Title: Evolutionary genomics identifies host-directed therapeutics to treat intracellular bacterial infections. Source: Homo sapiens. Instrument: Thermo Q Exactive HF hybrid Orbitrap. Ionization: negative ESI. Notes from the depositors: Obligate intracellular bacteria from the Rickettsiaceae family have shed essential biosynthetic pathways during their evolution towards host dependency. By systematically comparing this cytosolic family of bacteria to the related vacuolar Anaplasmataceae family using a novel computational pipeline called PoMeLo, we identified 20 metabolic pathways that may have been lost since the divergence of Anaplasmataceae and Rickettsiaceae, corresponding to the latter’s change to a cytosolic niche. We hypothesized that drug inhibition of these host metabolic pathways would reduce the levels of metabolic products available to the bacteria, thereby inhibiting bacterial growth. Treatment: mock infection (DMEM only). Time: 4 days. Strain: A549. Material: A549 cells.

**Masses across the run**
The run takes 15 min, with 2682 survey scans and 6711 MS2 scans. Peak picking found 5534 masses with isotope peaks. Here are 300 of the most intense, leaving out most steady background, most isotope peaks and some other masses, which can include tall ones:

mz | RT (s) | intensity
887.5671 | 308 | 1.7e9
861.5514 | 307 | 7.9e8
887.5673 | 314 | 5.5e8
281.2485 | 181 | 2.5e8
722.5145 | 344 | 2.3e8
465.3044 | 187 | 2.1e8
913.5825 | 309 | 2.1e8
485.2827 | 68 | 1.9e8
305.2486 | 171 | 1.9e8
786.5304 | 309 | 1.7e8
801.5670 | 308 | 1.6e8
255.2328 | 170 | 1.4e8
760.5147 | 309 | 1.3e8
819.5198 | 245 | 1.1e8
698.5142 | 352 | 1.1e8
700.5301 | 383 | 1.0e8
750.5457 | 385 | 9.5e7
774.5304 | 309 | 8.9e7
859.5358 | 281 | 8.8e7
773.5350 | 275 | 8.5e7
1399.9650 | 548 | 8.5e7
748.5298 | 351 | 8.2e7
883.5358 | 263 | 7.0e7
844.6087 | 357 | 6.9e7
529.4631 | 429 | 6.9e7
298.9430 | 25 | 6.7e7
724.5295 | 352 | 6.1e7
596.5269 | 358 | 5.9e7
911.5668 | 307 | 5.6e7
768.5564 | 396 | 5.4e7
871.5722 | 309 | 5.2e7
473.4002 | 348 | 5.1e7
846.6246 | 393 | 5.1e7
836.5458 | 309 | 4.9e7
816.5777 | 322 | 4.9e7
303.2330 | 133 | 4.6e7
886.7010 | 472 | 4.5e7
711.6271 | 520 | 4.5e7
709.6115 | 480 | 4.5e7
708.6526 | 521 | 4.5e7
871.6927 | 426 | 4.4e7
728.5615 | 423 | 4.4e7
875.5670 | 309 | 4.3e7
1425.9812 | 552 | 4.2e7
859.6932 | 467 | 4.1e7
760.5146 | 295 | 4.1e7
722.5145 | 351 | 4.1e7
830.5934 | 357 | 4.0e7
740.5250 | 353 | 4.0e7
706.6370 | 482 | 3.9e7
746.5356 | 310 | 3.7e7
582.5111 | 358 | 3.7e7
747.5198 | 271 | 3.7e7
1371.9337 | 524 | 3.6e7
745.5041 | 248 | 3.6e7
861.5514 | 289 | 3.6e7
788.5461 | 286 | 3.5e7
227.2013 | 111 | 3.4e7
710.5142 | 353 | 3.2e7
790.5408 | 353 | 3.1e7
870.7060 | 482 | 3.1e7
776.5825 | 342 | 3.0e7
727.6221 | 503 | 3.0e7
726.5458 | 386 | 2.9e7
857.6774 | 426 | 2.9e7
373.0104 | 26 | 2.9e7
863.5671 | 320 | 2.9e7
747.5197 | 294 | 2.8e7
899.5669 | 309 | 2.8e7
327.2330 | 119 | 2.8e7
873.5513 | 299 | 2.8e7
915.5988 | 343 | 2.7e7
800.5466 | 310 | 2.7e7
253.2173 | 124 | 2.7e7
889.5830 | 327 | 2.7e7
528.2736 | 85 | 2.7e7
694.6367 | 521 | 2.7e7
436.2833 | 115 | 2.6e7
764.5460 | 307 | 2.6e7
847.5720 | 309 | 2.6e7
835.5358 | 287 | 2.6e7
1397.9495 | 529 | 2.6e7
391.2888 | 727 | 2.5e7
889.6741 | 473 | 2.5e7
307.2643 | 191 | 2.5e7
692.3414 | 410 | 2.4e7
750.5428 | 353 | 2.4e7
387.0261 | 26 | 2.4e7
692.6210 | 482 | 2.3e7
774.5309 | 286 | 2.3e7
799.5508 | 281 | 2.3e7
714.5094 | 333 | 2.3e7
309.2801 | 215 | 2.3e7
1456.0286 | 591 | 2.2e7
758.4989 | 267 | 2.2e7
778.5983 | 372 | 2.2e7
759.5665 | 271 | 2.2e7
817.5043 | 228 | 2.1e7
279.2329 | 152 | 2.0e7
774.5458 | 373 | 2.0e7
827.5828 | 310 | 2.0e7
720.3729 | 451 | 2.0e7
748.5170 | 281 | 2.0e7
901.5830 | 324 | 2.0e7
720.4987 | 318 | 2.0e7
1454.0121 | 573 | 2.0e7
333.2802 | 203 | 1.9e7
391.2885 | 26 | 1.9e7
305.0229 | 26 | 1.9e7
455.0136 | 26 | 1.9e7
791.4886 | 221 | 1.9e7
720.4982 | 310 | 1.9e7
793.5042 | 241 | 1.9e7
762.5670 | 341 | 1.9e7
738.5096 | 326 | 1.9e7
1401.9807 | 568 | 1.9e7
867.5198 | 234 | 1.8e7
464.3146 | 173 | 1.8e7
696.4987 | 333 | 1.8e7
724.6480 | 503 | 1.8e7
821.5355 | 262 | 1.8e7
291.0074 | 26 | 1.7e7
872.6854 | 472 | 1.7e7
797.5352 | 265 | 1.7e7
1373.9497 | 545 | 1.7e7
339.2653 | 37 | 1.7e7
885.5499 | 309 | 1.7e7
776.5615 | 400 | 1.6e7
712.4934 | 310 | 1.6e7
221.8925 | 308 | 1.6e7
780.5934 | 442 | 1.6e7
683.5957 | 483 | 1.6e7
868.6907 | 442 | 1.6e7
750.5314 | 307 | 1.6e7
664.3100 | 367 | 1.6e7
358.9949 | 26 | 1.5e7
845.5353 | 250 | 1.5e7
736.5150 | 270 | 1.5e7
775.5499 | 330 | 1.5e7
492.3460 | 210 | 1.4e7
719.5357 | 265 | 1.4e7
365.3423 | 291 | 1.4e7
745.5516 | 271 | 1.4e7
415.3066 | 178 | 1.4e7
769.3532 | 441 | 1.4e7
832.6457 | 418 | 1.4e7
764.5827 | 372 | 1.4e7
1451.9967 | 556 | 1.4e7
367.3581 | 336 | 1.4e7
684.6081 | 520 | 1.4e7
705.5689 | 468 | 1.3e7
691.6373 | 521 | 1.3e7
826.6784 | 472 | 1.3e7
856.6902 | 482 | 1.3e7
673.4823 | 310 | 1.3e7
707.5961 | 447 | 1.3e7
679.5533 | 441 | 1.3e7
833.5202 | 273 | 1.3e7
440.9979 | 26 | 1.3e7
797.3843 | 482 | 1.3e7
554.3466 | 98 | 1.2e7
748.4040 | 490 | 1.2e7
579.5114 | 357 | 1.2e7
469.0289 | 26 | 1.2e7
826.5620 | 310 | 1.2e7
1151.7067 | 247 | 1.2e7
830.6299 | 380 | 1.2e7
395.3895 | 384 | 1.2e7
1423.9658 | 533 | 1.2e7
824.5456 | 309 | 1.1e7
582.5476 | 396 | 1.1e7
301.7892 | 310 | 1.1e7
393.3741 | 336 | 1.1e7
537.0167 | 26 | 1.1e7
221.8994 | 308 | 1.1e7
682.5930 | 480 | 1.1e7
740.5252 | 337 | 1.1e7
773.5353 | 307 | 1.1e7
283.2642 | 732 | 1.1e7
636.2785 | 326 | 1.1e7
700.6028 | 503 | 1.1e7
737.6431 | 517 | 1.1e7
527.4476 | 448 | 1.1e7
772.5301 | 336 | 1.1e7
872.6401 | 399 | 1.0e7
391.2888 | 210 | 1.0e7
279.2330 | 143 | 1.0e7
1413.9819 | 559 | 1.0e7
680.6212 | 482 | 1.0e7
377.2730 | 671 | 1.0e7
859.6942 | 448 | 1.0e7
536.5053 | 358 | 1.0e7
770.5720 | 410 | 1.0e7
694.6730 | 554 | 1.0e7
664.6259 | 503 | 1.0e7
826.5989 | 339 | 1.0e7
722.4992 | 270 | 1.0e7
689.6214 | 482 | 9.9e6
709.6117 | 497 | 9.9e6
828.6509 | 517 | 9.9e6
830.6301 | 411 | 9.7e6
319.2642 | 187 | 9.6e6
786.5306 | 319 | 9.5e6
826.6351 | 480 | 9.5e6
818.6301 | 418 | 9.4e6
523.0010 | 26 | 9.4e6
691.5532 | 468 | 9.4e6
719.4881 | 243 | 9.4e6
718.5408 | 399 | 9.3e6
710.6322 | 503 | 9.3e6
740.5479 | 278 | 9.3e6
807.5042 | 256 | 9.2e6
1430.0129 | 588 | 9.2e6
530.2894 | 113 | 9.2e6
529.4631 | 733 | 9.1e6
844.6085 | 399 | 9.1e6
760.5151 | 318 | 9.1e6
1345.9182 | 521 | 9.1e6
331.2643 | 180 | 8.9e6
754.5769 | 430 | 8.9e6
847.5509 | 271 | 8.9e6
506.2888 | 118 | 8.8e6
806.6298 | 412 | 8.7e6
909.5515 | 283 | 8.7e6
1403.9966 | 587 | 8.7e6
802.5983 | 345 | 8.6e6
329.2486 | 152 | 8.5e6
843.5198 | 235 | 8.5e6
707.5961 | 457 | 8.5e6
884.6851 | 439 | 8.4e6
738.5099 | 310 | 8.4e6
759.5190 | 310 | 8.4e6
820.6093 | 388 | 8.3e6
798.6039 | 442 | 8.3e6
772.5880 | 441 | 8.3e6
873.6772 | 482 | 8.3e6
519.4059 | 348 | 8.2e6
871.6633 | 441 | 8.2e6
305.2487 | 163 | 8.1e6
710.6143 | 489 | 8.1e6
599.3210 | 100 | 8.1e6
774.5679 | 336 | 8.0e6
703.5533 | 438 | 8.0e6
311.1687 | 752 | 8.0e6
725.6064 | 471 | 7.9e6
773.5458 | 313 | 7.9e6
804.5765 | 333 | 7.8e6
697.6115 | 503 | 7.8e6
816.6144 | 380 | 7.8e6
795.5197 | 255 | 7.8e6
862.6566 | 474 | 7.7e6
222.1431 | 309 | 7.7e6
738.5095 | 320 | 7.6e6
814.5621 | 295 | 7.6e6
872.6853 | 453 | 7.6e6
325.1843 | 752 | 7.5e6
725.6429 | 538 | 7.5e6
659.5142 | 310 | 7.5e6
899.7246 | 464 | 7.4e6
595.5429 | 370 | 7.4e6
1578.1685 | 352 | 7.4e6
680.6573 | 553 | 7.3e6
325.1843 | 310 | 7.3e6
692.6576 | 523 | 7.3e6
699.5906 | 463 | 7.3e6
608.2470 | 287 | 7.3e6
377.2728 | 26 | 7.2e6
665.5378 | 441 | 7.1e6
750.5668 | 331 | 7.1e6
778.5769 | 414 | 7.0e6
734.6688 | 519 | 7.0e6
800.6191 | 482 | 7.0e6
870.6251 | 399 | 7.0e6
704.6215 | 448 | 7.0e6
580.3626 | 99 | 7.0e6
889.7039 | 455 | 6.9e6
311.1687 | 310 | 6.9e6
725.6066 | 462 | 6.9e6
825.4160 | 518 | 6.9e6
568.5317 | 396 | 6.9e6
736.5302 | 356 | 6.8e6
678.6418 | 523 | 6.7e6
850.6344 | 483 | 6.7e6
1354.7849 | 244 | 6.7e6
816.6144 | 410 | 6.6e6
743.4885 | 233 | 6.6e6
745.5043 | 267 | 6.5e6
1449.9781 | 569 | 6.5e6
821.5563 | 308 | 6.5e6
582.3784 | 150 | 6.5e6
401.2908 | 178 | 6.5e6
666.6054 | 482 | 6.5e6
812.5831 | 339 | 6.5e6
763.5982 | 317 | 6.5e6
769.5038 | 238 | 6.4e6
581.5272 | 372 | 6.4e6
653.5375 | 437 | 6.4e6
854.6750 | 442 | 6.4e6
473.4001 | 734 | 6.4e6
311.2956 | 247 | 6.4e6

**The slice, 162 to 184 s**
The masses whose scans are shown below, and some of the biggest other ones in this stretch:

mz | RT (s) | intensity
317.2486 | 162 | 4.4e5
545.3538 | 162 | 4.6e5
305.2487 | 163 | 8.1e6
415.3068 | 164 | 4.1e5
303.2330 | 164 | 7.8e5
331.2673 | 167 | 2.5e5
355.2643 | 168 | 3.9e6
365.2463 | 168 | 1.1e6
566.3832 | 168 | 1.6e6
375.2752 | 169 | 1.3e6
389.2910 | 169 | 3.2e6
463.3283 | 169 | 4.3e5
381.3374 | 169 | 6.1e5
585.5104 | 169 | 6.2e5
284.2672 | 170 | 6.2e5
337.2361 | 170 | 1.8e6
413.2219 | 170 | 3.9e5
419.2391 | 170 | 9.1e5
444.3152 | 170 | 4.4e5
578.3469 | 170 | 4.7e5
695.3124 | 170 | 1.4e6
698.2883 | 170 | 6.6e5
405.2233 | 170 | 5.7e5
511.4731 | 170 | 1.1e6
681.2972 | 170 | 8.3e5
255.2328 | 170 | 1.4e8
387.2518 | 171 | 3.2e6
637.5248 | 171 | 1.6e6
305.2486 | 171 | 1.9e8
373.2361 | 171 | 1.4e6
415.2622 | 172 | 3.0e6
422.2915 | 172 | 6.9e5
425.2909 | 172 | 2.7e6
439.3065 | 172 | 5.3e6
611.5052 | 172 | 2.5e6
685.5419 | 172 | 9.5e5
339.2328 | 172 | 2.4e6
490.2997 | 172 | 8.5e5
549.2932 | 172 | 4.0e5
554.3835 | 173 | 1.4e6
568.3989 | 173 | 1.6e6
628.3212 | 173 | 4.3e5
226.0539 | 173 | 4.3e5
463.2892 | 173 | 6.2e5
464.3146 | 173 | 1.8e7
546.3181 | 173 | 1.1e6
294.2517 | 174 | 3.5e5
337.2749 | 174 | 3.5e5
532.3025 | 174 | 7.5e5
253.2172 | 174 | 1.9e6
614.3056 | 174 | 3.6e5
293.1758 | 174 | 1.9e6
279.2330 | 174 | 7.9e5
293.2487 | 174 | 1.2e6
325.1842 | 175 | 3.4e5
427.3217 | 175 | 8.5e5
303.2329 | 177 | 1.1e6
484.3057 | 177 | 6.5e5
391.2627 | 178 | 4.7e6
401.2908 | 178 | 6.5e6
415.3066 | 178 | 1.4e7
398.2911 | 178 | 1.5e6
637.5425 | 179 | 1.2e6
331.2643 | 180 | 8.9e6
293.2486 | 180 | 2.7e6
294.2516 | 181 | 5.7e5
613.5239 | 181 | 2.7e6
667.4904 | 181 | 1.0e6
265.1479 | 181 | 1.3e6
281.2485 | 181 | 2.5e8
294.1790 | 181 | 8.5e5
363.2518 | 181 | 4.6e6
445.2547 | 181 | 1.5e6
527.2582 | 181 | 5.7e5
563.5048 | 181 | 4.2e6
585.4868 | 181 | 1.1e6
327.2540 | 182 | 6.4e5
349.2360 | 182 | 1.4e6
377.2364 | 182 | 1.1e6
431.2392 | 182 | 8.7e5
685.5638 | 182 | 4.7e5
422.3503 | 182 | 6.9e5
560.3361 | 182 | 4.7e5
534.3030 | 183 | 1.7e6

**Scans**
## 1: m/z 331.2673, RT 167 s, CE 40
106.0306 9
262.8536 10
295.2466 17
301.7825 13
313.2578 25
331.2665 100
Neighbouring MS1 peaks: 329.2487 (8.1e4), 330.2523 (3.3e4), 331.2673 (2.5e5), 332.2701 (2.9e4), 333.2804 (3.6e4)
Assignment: Best ion formula, uncertain: C19H39O2S-. This scan alone may not settle the call. Estimated probability 0.84.
Assigned peaks:
  295.2466 = C19H35S-
  313.2578 = C19H37OS-
  331.2665 = C19H39O2S- precursor

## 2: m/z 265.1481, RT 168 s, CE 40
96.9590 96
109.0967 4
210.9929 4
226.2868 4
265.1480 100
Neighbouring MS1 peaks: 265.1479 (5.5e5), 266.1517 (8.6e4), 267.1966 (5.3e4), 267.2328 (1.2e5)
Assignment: Ion formula C12H25O4S-; adduct and structure open. This scan alone may not settle the call.

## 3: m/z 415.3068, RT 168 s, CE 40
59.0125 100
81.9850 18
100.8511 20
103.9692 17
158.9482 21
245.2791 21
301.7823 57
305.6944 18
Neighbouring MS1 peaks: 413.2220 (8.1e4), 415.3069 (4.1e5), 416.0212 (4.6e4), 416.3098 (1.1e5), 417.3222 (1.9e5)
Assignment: Best ion formula, uncertain: C23H43O6-. This scan alone may not settle the call. Much of the strong signal is not assigned to this ion.

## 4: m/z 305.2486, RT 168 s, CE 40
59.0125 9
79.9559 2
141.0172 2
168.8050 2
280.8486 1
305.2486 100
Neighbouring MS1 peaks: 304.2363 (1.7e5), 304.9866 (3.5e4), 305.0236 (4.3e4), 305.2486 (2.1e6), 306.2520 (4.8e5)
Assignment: Ion formula C20H33O2-; adduct and structure open. This scan alone may not settle the call.

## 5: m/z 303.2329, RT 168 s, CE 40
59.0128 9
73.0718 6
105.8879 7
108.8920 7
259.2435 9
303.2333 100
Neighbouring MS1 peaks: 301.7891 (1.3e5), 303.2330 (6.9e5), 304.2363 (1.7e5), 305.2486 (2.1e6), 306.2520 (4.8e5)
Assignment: Best ion formula, uncertain: C20H31O2-. This scan alone may not settle the call.

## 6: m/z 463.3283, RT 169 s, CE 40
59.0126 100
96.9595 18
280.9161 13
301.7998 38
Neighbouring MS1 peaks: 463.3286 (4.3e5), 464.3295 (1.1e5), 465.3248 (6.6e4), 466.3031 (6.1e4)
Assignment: Best ion formula, uncertain: C24H47O8-. This scan alone may not settle the call.

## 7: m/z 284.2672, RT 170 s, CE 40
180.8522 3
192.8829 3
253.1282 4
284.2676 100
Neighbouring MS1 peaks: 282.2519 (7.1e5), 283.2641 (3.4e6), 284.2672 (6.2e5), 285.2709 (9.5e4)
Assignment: Best ion formula, uncertain: C18H35O2-. What was isolated is the M+1 isotope of that ion.

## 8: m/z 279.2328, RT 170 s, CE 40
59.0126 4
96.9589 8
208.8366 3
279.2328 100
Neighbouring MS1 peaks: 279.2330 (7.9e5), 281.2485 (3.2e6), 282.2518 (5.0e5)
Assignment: Best ion formula, uncertain: C18H31O2-. This scan alone may not settle the call.

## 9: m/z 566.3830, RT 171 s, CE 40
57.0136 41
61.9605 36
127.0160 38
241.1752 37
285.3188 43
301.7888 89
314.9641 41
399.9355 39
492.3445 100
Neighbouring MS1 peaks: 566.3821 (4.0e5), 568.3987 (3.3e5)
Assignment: Best ion formula, uncertain: C28H57NO8P-. This scan alone may not settle the call. Much of the strong signal is not assigned to this ion.

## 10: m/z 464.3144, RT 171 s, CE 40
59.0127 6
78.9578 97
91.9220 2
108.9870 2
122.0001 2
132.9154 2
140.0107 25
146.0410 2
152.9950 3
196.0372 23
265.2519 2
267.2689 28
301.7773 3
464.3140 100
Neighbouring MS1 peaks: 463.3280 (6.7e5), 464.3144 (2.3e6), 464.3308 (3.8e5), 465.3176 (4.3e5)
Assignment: Ion formula C23H47NO6P-; adduct and structure open. This scan alone may not settle the call.

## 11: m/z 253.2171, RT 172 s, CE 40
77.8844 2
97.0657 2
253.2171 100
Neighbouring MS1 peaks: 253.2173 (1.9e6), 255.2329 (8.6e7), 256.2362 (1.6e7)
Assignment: Best ion formula, uncertain: C16H29O2-. This scan alone may not settle the call. Estimated probability 0.88.
Assigned peaks:
  97.0657 = C6H9O-
  253.2171 = C16H29O2- precursor

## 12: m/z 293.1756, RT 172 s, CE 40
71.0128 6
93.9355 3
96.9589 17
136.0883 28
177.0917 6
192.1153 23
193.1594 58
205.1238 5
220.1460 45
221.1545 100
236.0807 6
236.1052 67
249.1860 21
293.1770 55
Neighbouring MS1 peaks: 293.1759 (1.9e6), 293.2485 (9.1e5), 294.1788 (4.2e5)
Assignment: Formula only (level 4): ion C17H25O4-; adduct uncertain.
Assigned peaks:
  136.0883 = C9H12O-•
  177.0917 = C11H13O2-
  192.1153 = C12H16O2-•
  193.1594 = C13H21O-
  205.1238 = C13H17O2-
  220.1460 = C14H20O2-•
  221.1545 = C14H21O2-
  236.1052 = C13H16O4-•
  249.1860 = C16H25O2-
  293.1770 = C17H25O4- precursor

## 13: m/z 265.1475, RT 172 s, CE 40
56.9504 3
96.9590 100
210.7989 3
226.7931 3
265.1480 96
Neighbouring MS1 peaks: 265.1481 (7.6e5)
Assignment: Ion formula C12H25O4S-; adduct and structure open. This scan alone may not settle the call.

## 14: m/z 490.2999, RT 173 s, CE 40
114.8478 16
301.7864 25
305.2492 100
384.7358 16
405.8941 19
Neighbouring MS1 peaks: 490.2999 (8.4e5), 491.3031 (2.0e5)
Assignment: Tentative formulas, best first: C28H44NO4S- 0.12.

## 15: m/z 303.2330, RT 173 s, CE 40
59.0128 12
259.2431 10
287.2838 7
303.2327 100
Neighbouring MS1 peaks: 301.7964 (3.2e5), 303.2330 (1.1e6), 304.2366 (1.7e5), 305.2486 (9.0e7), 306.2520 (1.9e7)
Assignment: Ion formula C20H31O2-; adduct and structure open. This scan alone may not settle the call. Estimated probability 0.93.
Assigned peaks:
  59.0128 = C2H3O2-
  259.2431 = C19H31-
  303.2327 = C20H31O2- precursor

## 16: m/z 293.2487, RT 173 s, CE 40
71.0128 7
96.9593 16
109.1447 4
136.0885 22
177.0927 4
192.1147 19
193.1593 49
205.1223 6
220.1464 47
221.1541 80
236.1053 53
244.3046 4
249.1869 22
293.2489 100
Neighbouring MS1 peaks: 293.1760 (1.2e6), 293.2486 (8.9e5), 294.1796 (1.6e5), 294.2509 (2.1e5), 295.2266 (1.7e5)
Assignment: Best ion formula, uncertain: C19H33O2-. The spectrum may be mixed.

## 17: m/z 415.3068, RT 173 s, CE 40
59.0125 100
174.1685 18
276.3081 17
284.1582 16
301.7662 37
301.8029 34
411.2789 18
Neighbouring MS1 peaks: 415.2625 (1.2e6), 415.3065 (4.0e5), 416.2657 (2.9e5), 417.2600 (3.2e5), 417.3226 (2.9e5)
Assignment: Best ion formula, uncertain: C23H43O6-. This scan alone may not settle the call. Much of the strong signal is not assigned to this ion. The spectrum may be mixed.

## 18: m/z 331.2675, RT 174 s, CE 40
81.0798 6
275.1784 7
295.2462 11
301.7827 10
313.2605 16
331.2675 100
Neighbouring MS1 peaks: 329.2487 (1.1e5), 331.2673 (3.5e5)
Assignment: Best ion formula, uncertain: C19H39O2S-. This scan alone may not settle the call.

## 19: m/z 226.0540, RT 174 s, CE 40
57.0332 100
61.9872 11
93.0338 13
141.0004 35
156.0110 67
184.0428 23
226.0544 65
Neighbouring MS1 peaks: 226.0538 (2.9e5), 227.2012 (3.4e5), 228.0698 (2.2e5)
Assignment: Best ion formula, uncertain: C10H12NO3S-. This scan alone may not settle the call.

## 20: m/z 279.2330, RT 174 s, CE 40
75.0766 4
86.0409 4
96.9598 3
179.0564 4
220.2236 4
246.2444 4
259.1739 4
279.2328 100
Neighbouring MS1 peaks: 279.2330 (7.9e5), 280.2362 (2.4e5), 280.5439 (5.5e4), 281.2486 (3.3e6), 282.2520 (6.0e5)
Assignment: Best ion formula, uncertain: C18H31O2-. This scan alone may not settle the call.

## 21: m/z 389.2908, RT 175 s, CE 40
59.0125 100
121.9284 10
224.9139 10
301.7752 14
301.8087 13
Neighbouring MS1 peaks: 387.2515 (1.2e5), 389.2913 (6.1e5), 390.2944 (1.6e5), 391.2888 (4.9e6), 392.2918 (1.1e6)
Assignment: Best ion formula, uncertain: C21H41O6-. This scan alone may not settle the call.

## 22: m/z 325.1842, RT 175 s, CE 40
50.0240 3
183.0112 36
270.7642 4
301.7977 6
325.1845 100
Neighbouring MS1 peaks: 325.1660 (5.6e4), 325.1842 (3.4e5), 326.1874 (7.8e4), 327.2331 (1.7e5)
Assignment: [M-H]- of C18H30O3S; a weak lead is Dodecylbenzenesulfonic acid, CCCCCCCCCCCCc1ccc(S(=O)(=O)O)cc1 or something close to it. Estimated probability 0.61. Likely class: Benzene and substituted derivatives. This scan alone may not settle the call.
Candidates for C18H30O3S [M-H]-, with the chance of each:
  Dodecylbenzenesulfonic acid, CCCCCCCCCCCCc1ccc(S(=O)(=O)O)cc1 0.38
  4-dodecan-3-ylbenzenesulfonic acid, CCCCCCCCCC(CC)c1ccc(S(=O)(=O)O)cc1 0.11
  2-dodecylbenzenesulfonic acid, CCCCCCCCCCCCc1ccccc1S(=O)(=O)O 0.04
  none of these 0.47
Assigned peaks:
  183.0112 = C8H7O3S-
  325.1845 = C18H29O3S- precursor

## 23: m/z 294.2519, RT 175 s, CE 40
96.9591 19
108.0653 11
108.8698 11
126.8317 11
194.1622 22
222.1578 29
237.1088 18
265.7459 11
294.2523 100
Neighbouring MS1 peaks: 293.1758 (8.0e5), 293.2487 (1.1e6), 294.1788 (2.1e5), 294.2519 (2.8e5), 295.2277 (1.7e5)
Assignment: Best ion formula, uncertain: C19H33O2-. What was isolated is the M+1 isotope of that ion.

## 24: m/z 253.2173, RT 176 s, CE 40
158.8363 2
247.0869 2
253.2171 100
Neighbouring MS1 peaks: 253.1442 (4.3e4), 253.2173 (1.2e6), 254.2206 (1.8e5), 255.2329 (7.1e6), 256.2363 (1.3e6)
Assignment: Best ion formula, uncertain: C16H29O2-. This scan alone may not settle the call.

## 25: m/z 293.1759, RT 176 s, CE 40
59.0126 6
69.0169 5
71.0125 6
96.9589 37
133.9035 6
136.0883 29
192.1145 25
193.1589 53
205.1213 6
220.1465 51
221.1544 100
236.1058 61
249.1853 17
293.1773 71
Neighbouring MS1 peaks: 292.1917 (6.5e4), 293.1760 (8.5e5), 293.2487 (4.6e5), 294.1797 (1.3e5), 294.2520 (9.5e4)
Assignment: Mass differences fit CO2 to 249.1853.

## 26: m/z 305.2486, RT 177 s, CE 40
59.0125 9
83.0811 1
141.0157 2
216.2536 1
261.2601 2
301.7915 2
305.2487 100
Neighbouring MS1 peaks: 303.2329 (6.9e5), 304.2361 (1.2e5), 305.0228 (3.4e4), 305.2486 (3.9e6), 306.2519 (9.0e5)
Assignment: Ion formula C20H33O2-; adduct and structure open. This scan alone may not settle the call.

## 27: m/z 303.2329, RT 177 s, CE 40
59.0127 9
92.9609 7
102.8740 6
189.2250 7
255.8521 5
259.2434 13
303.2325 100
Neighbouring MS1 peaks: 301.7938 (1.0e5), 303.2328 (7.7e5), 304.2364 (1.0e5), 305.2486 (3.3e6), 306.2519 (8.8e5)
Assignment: Best ion formula, uncertain: C20H31O2-. This scan alone may not settle the call.

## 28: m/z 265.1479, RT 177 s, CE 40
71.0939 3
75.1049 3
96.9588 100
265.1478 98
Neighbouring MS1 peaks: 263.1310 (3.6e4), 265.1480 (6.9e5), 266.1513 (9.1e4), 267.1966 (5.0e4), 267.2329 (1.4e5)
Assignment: Ion formula C12H25O4S-; adduct and structure open. This scan alone may not settle the call.

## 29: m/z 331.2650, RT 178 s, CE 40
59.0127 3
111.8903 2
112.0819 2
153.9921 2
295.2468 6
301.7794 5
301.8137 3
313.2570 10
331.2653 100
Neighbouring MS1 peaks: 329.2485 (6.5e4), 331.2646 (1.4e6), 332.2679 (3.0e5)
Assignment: Best ion formula, uncertain: C22H35O2-.

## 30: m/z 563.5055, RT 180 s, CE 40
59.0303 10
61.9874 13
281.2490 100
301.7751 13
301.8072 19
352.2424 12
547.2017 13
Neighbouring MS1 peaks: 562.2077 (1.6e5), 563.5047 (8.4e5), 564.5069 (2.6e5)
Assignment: Ion formula C36H67O4-; adduct and structure open. Estimated probability 0.99. Likely class: Fatty Acyls.
Assigned peaks:
  281.2490 = C18H33O2-

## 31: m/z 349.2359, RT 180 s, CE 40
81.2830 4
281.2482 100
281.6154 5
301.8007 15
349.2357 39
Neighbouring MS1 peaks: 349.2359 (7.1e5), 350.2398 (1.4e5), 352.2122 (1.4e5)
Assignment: Best ion formula, uncertain: C19H34NaO4-. This ion alone may not settle the call. Estimated probability 0.56.
Assigned peaks:
  281.2482 = C18H33O2-
  349.2357 = C19H34NaO4- precursor

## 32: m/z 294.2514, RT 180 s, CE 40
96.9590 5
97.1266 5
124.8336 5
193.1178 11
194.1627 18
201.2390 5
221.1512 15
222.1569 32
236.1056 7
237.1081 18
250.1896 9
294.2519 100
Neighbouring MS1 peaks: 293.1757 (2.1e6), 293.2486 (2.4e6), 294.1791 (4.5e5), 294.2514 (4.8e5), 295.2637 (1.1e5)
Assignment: Best ion formula, uncertain: C19H33O2-. What was isolated is the M+1 isotope of that ion.

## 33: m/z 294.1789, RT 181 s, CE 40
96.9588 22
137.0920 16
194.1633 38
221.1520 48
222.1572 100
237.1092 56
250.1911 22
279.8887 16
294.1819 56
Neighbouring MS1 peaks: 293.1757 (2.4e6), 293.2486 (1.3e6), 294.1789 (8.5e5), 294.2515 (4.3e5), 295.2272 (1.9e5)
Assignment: Best ion formula, uncertain: C17H25O4-. What was isolated is the M+1 isotope of that ion.

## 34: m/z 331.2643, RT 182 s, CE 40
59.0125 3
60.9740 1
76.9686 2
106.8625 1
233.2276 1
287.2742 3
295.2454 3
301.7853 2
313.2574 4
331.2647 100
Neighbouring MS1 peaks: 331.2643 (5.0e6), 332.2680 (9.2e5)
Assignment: Best ion formula, uncertain: C22H35O2-.

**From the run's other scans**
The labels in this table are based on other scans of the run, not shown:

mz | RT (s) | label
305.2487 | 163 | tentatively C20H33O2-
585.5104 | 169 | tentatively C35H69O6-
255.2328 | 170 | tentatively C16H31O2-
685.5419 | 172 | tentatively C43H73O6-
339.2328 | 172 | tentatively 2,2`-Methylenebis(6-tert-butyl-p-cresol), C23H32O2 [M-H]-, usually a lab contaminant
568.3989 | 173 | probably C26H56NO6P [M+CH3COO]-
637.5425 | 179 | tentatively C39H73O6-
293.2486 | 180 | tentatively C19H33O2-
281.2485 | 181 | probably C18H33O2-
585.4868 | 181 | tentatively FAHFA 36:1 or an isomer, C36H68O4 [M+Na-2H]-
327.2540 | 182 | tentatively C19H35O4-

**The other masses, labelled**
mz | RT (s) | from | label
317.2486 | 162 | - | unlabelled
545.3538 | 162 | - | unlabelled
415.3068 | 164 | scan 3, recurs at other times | tentatively C23H43O6- (the spectrum may be mixed) (perhaps background, or a peak's tail)
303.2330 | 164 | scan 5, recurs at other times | tentatively C20H31O2- (perhaps background, or a peak's tail)
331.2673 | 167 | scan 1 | tentatively C19H39O2S-
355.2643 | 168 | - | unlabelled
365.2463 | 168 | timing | probably [M+Cl]- of the molecule that gives 389.2910 (tentatively C19H38O4)
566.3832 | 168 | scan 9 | tentatively C28H57NO8P- (the spectrum may be mixed)
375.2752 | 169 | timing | probably [M+HCOO]- of the molecule that gives 389.2910 (tentatively C19H38O4)
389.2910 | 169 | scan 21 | tentatively C21H41O6-, which with 375.2752 and 365.2463 fits [M+CH3COO]- of C19H38O4
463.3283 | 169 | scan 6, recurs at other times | tentatively C24H47O8- (perhaps background, or a peak's tail)
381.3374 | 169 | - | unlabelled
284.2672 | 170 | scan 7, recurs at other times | perhaps an isotope peak of C18H35O2- (perhaps background, or a peak's tail)
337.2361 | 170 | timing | probably [M-H+CH3COONa]- of the molecule that gives 255.2328 (tentatively C16H32O2)
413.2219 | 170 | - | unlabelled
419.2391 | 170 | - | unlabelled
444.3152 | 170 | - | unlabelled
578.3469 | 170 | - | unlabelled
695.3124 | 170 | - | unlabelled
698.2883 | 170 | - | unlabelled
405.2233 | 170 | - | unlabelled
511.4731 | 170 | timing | probably [2M-H]- of the molecule that gives 255.2328 (tentatively C16H32O2)
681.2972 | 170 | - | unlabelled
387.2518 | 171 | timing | probably [M-H+CH3COONa]- of the molecule that gives 305.2486 (C20H34O2)
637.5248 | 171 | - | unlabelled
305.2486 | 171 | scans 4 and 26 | probably C20H33O2-, which with 373.2361, 387.2518 and 611.5052 fits [M-H]- of C20H34O2
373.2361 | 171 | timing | probably [M-H+HCOONa]- of the molecule that gives 305.2486 (C20H34O2)
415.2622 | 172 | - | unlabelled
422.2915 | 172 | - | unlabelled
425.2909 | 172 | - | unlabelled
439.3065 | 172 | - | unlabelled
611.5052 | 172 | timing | probably [2M-H]- of the molecule that gives 305.2486 (C20H34O2)
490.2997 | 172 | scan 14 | unlabelled
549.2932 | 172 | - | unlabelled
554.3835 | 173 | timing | probably [M+HCOO]- of the molecule that gives 568.3989 (C26H56NO6P)
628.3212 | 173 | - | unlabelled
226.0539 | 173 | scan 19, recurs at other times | tentatively C10H12NO3S- (perhaps background, or a peak's tail)
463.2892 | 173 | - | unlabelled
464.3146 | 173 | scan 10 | probably C23H47NO6P-, which with 532.3025 and 546.3181 fits [M-H]- of C23H48NO6P
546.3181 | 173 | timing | probably [M-H+CH3COONa]- of the molecule that gives 464.3146 (C23H48NO6P)
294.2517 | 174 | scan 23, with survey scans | probably an isotope peak of 293.2487
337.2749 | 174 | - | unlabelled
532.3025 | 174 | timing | probably [M-H+HCOONa]- of the molecule that gives 464.3146 (C23H48NO6P)
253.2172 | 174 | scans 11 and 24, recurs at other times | tentatively C16H29O2- (perhaps background, or a peak's tail)
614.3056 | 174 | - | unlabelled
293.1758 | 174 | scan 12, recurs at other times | C17H25O4- (perhaps background, or a peak's tail)
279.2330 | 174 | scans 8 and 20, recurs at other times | tentatively C18H31O2- (perhaps background, or a peak's tail)
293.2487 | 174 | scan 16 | tentatively C19H33O2- (the spectrum may be mixed)
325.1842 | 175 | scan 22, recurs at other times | tentatively Dodecylbenzenesulfonic acid or an isomer, C18H30O3S [M-H]-, usually a lab contaminant (perhaps background, or a peak's tail)
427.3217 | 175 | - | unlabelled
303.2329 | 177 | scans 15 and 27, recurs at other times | probably C20H31O2- (perhaps background, or a peak's tail)
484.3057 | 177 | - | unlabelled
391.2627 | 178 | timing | probably [M+Cl]- of the molecule that gives 415.3066 (tentatively C21H40O4)
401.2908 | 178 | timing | probably [M+HCOO]- of the molecule that gives 415.3066 (tentatively C21H40O4)
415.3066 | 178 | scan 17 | tentatively C23H43O6- (the spectrum may be mixed), which with 401.2908 and 391.2627 fits [M+CH3COO]- of C21H40O4
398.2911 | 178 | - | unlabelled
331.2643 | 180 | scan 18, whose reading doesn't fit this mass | unlabelled
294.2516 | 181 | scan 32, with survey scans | probably an isotope peak of 293.2486
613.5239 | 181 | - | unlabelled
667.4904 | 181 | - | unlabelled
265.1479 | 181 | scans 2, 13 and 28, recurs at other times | probably C12H25O4S- (perhaps background, or a peak's tail)
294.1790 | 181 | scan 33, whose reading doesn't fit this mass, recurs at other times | unlabelled (perhaps background, or a peak's tail)
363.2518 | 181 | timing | probably [M-H+CH3COONa]- of the molecule that gives 327.2540 (tentatively C18H34O2)
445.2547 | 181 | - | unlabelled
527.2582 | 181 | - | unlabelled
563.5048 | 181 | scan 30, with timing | probably [M-H]- of the molecule that gives 585.4868 (tentatively FAHFA 36:1 or an isomer)
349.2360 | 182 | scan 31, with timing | probably [M-H+HCOONa]- of the molecule that gives 327.2540 (tentatively C18H34O2)
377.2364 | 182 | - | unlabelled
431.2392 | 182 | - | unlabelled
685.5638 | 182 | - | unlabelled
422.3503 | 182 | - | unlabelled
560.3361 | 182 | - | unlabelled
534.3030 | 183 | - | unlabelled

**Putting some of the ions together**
- At 169 s, 3 masses probably come from one molecule, C19H38O4: 389.2910 [M+CH3COO]-, 375.2752 [M+HCOO]- and 365.2463 [M+Cl]-.
- At 170 s, 3 masses probably come from one molecule, C16H32O2: 255.2328 [M-H]-, 337.2361 [M-H+CH3COONa]- and 511.4731 [2M-H]-.
- At 171 s, 4 masses probably come from one molecule, C20H34O2: 305.2486 [M-H]-, 373.2361 [M-H+HCOONa]-, 387.2518 [M-H+CH3COONa]- and 611.5052 [2M-H]-.
- At 173 s, 2 masses probably come from one molecule, C26H56NO6P: 568.3989 [M+CH3COO]- and 554.3835 [M+HCOO]-.
- At 173 s, 3 masses probably come from one molecule, C23H48NO6P: 464.3146 [M-H]-, 532.3025 [M-H+HCOONa]- and 546.3181 [M-H+CH3COONa]-.
- At 178 s, 3 masses probably come from one molecule, C21H40O4: 415.3066 [M+CH3COO]-, 401.2908 [M+HCOO]- and 391.2627 [M+Cl]-.
- At 181 s, 2 masses probably come from one molecule, tentatively FAHFA 36:1 or an isomer (C36H68O4): 585.4868 [M+Na-2H]- and 563.5048 [M-H]-.
- At 182 s, 3 masses probably come from one molecule, C18H34O2: 327.2540 [M+HCOO]-, 349.2360 [M-H+HCOONa]- and 363.2518 [M-H+CH3COONa]-.